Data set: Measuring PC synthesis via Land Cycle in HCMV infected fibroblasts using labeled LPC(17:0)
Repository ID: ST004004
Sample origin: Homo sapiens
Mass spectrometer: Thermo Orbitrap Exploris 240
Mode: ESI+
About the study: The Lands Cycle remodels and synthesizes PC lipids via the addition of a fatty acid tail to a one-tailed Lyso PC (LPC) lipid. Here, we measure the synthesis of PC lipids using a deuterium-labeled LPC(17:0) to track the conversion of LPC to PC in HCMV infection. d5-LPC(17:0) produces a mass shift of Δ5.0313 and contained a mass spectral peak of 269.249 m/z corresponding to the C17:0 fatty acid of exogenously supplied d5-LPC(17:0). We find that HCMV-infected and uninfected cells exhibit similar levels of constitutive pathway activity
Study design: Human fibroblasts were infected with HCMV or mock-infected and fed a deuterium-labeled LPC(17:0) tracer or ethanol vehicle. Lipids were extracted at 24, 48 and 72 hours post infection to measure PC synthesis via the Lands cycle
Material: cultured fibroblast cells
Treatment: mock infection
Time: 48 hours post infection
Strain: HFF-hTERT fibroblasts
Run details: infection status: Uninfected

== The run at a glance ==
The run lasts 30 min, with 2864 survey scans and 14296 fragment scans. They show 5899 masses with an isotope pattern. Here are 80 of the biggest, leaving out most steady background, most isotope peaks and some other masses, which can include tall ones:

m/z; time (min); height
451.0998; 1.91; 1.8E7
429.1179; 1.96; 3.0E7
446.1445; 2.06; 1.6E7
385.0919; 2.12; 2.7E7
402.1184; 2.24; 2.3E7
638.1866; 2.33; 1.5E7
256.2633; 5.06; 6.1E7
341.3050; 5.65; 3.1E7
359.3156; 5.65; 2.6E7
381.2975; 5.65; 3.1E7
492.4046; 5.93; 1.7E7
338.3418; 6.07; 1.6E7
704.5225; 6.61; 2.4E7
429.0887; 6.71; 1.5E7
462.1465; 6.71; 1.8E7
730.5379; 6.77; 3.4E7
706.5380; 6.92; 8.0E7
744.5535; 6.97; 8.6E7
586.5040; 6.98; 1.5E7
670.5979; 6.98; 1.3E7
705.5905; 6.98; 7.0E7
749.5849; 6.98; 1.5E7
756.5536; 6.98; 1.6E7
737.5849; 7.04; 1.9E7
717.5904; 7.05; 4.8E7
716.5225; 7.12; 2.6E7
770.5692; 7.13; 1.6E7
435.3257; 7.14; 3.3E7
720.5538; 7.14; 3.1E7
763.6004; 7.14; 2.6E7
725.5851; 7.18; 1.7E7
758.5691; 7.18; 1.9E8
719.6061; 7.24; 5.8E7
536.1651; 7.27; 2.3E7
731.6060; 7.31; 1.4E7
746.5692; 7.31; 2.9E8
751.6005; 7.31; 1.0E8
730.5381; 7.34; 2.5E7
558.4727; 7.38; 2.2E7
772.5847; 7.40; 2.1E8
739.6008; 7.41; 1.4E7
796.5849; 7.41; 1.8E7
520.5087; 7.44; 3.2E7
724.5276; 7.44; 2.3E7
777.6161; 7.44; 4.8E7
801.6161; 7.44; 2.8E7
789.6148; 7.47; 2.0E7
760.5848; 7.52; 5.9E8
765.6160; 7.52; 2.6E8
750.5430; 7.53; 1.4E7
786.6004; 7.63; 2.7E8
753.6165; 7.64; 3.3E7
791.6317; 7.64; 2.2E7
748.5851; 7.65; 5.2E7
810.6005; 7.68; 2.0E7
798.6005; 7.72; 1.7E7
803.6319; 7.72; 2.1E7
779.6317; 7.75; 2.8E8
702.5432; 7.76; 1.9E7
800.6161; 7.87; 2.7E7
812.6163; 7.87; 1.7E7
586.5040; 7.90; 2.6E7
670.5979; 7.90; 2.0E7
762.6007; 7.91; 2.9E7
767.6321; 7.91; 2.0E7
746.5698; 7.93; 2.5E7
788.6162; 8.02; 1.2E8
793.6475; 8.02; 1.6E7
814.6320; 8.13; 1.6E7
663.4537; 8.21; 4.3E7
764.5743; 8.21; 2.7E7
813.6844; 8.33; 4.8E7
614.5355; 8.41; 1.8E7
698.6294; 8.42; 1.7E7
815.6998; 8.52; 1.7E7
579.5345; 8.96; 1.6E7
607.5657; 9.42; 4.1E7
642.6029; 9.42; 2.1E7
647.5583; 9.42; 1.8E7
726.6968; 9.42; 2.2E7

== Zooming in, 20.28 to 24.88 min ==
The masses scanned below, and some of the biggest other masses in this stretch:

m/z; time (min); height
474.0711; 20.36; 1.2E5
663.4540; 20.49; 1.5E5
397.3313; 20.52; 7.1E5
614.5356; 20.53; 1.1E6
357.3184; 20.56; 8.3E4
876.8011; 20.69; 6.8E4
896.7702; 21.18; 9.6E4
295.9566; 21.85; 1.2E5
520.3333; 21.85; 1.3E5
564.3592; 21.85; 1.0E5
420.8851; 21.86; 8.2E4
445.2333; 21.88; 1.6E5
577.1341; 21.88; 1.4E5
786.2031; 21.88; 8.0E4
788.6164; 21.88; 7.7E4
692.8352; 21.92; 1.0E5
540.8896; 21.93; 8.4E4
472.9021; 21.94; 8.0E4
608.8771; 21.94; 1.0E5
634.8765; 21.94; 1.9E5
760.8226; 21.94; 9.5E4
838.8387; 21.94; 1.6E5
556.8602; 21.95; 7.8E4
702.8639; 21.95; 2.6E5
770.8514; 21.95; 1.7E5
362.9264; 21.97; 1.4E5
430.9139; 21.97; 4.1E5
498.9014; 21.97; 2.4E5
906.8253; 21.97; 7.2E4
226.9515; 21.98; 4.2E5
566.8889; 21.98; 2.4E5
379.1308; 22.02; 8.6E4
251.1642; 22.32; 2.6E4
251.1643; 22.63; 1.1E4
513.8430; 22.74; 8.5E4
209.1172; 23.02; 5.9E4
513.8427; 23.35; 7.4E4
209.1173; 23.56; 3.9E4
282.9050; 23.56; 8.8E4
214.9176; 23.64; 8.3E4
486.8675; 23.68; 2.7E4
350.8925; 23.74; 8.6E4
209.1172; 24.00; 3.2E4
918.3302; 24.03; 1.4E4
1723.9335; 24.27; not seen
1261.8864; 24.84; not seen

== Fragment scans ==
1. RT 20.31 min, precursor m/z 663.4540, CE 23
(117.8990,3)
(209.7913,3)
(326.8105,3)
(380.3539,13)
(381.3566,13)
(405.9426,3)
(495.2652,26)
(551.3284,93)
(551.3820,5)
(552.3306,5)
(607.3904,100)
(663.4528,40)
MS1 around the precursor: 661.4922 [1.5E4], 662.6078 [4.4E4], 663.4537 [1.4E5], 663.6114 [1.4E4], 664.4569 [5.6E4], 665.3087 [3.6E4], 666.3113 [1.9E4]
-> Neutral losses: C4H8 to 607.3904. [M+H]+ of C42H63O4P, probably Tris(2,4-di-tert-butylphenyl)phosphate, CC(C)(C)c1ccc(OP(=O)(Oc2ccc(C(C)(C)C)cc2C(C)(C)C)Oc2ccc(C(C)(C)C)cc2C(C)(C)C)c(C(C)(C)C)c1. Class: Organic phosphoric acids and derivatives.
Structure candidates for C42H63O4P [M+H]+, most likely first: Tris(2,4-di-tert-butylphenyl)phosphate, CC(C)(C)c1ccc(OP(=O)(Oc2ccc(C(C)(C)C)cc2C(C)(C)C)Oc2ccc(C(C)(C)C)cc2C(C)(C)C)c(C(C)(C)C)c1 (78%); none of these (22%)

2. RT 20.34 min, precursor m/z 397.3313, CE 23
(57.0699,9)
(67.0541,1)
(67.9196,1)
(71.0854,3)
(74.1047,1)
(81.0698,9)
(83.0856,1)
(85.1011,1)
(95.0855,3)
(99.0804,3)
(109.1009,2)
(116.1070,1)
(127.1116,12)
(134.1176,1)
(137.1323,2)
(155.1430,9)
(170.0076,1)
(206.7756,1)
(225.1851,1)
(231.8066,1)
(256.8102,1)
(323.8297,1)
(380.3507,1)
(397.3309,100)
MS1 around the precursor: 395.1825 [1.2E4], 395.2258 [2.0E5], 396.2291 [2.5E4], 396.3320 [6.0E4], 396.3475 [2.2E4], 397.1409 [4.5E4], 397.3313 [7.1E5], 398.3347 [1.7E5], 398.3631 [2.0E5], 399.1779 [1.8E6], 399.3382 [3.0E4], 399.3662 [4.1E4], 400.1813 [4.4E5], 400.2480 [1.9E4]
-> Ion formula C24H45O4+; adduct and structure open. Class: Fatty Acyls.
Structure candidates for C24H46O5 [M+H-H2O]+, most likely first: [2-(hydroxymethyl)-2-(octanoyloxymethyl)butyl] decanoate, CCCCCCCCCC(=O)OCC(CC)(CO)COC(=O)CCCCCCC (18%); none of these (82%)

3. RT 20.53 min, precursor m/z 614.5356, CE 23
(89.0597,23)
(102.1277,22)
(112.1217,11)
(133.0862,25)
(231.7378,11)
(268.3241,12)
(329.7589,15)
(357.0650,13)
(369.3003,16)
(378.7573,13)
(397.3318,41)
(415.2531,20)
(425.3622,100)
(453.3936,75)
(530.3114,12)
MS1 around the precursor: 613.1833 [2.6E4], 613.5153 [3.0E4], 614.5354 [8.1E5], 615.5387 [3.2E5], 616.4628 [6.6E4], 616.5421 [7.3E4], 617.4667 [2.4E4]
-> Ion formula C36H72NO6+; adduct and structure open. Class: Glycerolipids.

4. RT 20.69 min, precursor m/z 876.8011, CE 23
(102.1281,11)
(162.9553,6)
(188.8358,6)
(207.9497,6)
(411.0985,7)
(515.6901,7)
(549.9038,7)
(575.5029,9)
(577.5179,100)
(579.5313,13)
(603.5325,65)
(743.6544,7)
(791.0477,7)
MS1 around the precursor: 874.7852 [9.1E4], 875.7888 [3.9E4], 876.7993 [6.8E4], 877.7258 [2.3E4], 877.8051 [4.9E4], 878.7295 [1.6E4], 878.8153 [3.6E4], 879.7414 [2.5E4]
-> Ion formula C55H106NO6+; adduct and structure open. Class: Glycerolipids.

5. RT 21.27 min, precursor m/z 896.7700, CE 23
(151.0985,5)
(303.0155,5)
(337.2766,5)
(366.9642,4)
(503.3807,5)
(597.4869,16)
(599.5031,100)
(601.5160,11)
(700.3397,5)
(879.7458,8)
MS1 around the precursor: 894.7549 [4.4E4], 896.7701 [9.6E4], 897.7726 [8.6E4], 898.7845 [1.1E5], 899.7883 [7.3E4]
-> Best ion formula, uncertain: C57H102NO6+.

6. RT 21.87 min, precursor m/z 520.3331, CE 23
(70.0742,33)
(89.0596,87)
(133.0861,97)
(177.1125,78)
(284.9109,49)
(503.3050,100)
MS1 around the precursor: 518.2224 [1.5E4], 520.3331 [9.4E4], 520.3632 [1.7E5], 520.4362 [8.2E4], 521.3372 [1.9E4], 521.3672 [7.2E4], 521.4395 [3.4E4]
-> [M+NH4]+ of C22H46O12: undecaethylene glycol, OCCOCCOCCOCCOCCOCCOCCOCCOCCOCCOCCO, or an isomer much like it. Class: Organooxygen compounds.
Structure candidates for C22H46O12 [M+NH4]+, most likely first: undecaethylene glycol, OCCOCCOCCOCCOCCOCCOCCOCCOCCOCCOCCO (45%); none of these (55%)

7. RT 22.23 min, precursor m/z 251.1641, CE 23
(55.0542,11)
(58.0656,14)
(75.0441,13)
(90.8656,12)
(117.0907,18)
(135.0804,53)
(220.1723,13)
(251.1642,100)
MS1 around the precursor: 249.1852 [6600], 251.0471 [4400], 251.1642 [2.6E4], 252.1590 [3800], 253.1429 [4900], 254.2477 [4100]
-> Ion formula C15H23O3+; adduct and structure open.

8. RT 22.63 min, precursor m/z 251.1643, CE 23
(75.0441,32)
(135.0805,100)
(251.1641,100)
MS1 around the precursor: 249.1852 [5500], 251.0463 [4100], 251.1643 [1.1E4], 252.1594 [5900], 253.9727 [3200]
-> Ion formula C15H23O3+; adduct and structure open.

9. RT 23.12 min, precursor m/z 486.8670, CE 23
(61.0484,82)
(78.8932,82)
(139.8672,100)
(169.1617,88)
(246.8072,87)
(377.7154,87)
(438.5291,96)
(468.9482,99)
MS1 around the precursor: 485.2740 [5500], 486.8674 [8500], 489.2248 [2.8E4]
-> Reads as inorganic or metal-containing ion.

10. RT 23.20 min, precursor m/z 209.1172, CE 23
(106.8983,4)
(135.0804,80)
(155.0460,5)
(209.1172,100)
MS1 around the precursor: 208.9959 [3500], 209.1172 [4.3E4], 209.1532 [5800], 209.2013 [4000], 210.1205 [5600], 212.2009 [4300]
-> Ion formula C12H17O3+; adduct and structure open.

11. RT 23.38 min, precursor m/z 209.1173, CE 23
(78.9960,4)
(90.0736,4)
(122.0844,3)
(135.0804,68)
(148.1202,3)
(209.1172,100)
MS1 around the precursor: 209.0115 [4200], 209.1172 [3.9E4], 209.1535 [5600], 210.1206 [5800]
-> Ion formula C12H17O3+; adduct and structure open.
Structure candidates for C12H16O3 [M+H]+, most likely first: ethyl 2-(4-methoxyphenyl)propanoate, CCOC(=O)C(C)c1ccc(OC)cc1 (11%); none of these (89%)

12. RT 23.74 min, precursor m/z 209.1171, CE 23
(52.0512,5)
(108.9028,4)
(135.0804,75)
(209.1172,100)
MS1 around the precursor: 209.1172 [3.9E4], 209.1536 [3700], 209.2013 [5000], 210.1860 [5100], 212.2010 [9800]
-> Ion formula C12H17O3+; adduct and structure open.

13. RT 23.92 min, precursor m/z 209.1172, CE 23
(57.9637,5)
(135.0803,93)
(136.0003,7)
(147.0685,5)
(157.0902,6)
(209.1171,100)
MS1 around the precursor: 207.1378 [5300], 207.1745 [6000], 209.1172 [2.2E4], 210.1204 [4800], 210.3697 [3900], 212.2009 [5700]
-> Ion formula C12H17O3+; adduct and structure open.

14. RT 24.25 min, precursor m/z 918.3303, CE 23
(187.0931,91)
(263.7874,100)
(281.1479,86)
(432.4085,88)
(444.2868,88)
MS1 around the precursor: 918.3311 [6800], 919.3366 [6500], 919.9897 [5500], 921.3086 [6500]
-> Best ion formula, uncertain: C49H53NNaO15+.

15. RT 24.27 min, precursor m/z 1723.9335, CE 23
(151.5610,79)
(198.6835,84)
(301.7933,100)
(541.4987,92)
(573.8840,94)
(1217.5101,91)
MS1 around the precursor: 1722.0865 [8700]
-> Best ion formula, uncertain: C85H136N13O18S3+. What was isolated is the M+1 isotope of that ion.

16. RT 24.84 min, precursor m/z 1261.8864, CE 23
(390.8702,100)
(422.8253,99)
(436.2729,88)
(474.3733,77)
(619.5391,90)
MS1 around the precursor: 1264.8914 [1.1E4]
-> Best ion formula, uncertain: C64H117N12O13+. Some main peaks are unassigned, so the spectrum may be mixed.

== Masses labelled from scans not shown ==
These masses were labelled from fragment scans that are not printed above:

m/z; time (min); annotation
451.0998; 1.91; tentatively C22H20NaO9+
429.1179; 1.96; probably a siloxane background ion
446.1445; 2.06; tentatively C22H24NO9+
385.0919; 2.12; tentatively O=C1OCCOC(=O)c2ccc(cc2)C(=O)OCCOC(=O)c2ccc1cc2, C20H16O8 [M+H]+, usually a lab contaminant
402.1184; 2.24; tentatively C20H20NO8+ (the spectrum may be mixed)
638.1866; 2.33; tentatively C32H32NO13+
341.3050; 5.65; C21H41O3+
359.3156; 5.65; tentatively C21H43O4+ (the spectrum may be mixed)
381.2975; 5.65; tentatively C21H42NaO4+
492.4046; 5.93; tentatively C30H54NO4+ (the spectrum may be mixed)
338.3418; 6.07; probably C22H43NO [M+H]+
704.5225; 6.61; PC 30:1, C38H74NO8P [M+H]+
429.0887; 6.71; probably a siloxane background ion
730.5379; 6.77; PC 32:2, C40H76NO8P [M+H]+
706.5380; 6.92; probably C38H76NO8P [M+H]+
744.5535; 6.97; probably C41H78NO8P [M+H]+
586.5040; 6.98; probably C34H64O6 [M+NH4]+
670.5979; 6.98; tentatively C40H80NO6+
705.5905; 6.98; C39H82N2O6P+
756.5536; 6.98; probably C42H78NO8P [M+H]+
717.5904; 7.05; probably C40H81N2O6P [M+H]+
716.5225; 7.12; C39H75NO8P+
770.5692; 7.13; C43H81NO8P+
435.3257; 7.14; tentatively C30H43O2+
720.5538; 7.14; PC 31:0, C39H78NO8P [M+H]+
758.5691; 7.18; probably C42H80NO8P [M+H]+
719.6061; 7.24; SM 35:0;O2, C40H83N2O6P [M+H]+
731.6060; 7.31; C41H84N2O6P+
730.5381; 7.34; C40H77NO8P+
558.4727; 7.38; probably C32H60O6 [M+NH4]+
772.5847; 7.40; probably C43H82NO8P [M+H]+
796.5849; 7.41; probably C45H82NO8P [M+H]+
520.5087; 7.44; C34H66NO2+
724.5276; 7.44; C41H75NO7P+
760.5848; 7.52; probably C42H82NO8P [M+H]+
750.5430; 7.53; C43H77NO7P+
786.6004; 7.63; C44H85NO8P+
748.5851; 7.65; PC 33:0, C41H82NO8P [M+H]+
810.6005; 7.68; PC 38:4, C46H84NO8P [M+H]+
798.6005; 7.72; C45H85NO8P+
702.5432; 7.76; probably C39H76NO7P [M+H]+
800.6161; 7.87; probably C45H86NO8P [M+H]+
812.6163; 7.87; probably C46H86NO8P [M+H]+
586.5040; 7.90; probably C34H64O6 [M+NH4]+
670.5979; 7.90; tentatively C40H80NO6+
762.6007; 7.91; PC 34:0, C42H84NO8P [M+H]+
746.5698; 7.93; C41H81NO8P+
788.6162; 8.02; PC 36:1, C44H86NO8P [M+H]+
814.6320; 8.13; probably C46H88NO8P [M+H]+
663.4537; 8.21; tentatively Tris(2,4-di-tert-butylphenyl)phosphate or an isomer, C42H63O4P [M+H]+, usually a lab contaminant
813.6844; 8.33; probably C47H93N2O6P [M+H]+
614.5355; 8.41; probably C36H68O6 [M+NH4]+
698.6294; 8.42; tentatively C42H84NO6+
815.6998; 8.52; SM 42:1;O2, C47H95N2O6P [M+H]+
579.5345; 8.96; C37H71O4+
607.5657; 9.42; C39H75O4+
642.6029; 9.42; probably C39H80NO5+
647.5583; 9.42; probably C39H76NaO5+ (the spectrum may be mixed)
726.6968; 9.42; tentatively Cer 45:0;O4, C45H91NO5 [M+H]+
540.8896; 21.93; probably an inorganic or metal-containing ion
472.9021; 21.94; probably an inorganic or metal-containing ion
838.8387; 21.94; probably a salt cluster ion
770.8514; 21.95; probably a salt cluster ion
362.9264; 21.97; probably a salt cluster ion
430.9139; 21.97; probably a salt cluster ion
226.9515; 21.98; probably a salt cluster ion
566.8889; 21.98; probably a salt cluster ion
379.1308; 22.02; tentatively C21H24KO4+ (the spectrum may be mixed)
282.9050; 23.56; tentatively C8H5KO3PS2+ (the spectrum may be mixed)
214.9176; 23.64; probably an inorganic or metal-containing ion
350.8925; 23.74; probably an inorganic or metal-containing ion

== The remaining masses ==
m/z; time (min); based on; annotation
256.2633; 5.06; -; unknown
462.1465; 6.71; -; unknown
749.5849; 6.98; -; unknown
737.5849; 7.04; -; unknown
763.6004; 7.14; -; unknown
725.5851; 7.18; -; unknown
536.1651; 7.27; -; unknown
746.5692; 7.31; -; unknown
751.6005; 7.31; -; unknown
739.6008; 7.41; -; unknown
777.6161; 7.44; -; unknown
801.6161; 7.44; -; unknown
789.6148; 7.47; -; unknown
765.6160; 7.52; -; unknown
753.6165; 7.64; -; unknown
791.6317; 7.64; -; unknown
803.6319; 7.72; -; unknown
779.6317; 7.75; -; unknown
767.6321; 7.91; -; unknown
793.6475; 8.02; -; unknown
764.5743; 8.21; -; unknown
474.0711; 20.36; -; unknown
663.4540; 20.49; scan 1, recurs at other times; likely Tris(2,4-di-tert-butylphenyl)phosphate, C42H63O4P [M+H]+, usually a lab contaminant (perhaps background, or a peak's tail)
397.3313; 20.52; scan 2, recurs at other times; C24H45O4+ (perhaps background, or a peak's tail)
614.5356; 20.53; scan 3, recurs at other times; C36H72NO6+ (perhaps background, or a peak's tail)
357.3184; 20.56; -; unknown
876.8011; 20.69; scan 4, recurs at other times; C55H106NO6+ (perhaps background, or a peak's tail)
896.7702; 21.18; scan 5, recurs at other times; tentatively C57H102NO6+ (perhaps background, or a peak's tail)
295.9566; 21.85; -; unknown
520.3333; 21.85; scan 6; undecaethylene glycol or an isomer, C22H46O12 [M+NH4]+, usually a lab contaminant
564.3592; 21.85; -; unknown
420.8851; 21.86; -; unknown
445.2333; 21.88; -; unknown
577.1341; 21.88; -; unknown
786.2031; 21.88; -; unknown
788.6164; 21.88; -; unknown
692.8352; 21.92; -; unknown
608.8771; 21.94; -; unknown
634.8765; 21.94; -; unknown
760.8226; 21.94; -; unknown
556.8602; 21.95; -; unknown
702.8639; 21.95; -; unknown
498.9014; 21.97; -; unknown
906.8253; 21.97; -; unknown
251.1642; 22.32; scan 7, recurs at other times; C15H23O3+ (perhaps background, or a peak's tail)
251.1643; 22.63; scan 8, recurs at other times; C15H23O3+ (perhaps background, or a peak's tail)
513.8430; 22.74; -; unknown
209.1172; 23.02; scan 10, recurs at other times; C12H17O3+ (perhaps background, or a peak's tail)
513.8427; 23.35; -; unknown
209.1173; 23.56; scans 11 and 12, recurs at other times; C12H17O3+ (perhaps background, or a peak's tail)
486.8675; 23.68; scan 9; probably an inorganic or metal-containing ion
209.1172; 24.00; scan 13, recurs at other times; C12H17O3+ (perhaps background, or a peak's tail)
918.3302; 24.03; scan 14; tentatively C49H53NNaO15+
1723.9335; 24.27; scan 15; perhaps an isotope peak of C85H136N13O18S3+ (not in the survey scan, so doubtful)
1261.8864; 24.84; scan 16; tentatively C64H117N12O13+ (the spectrum may be mixed) (not in the survey scan, so doubtful)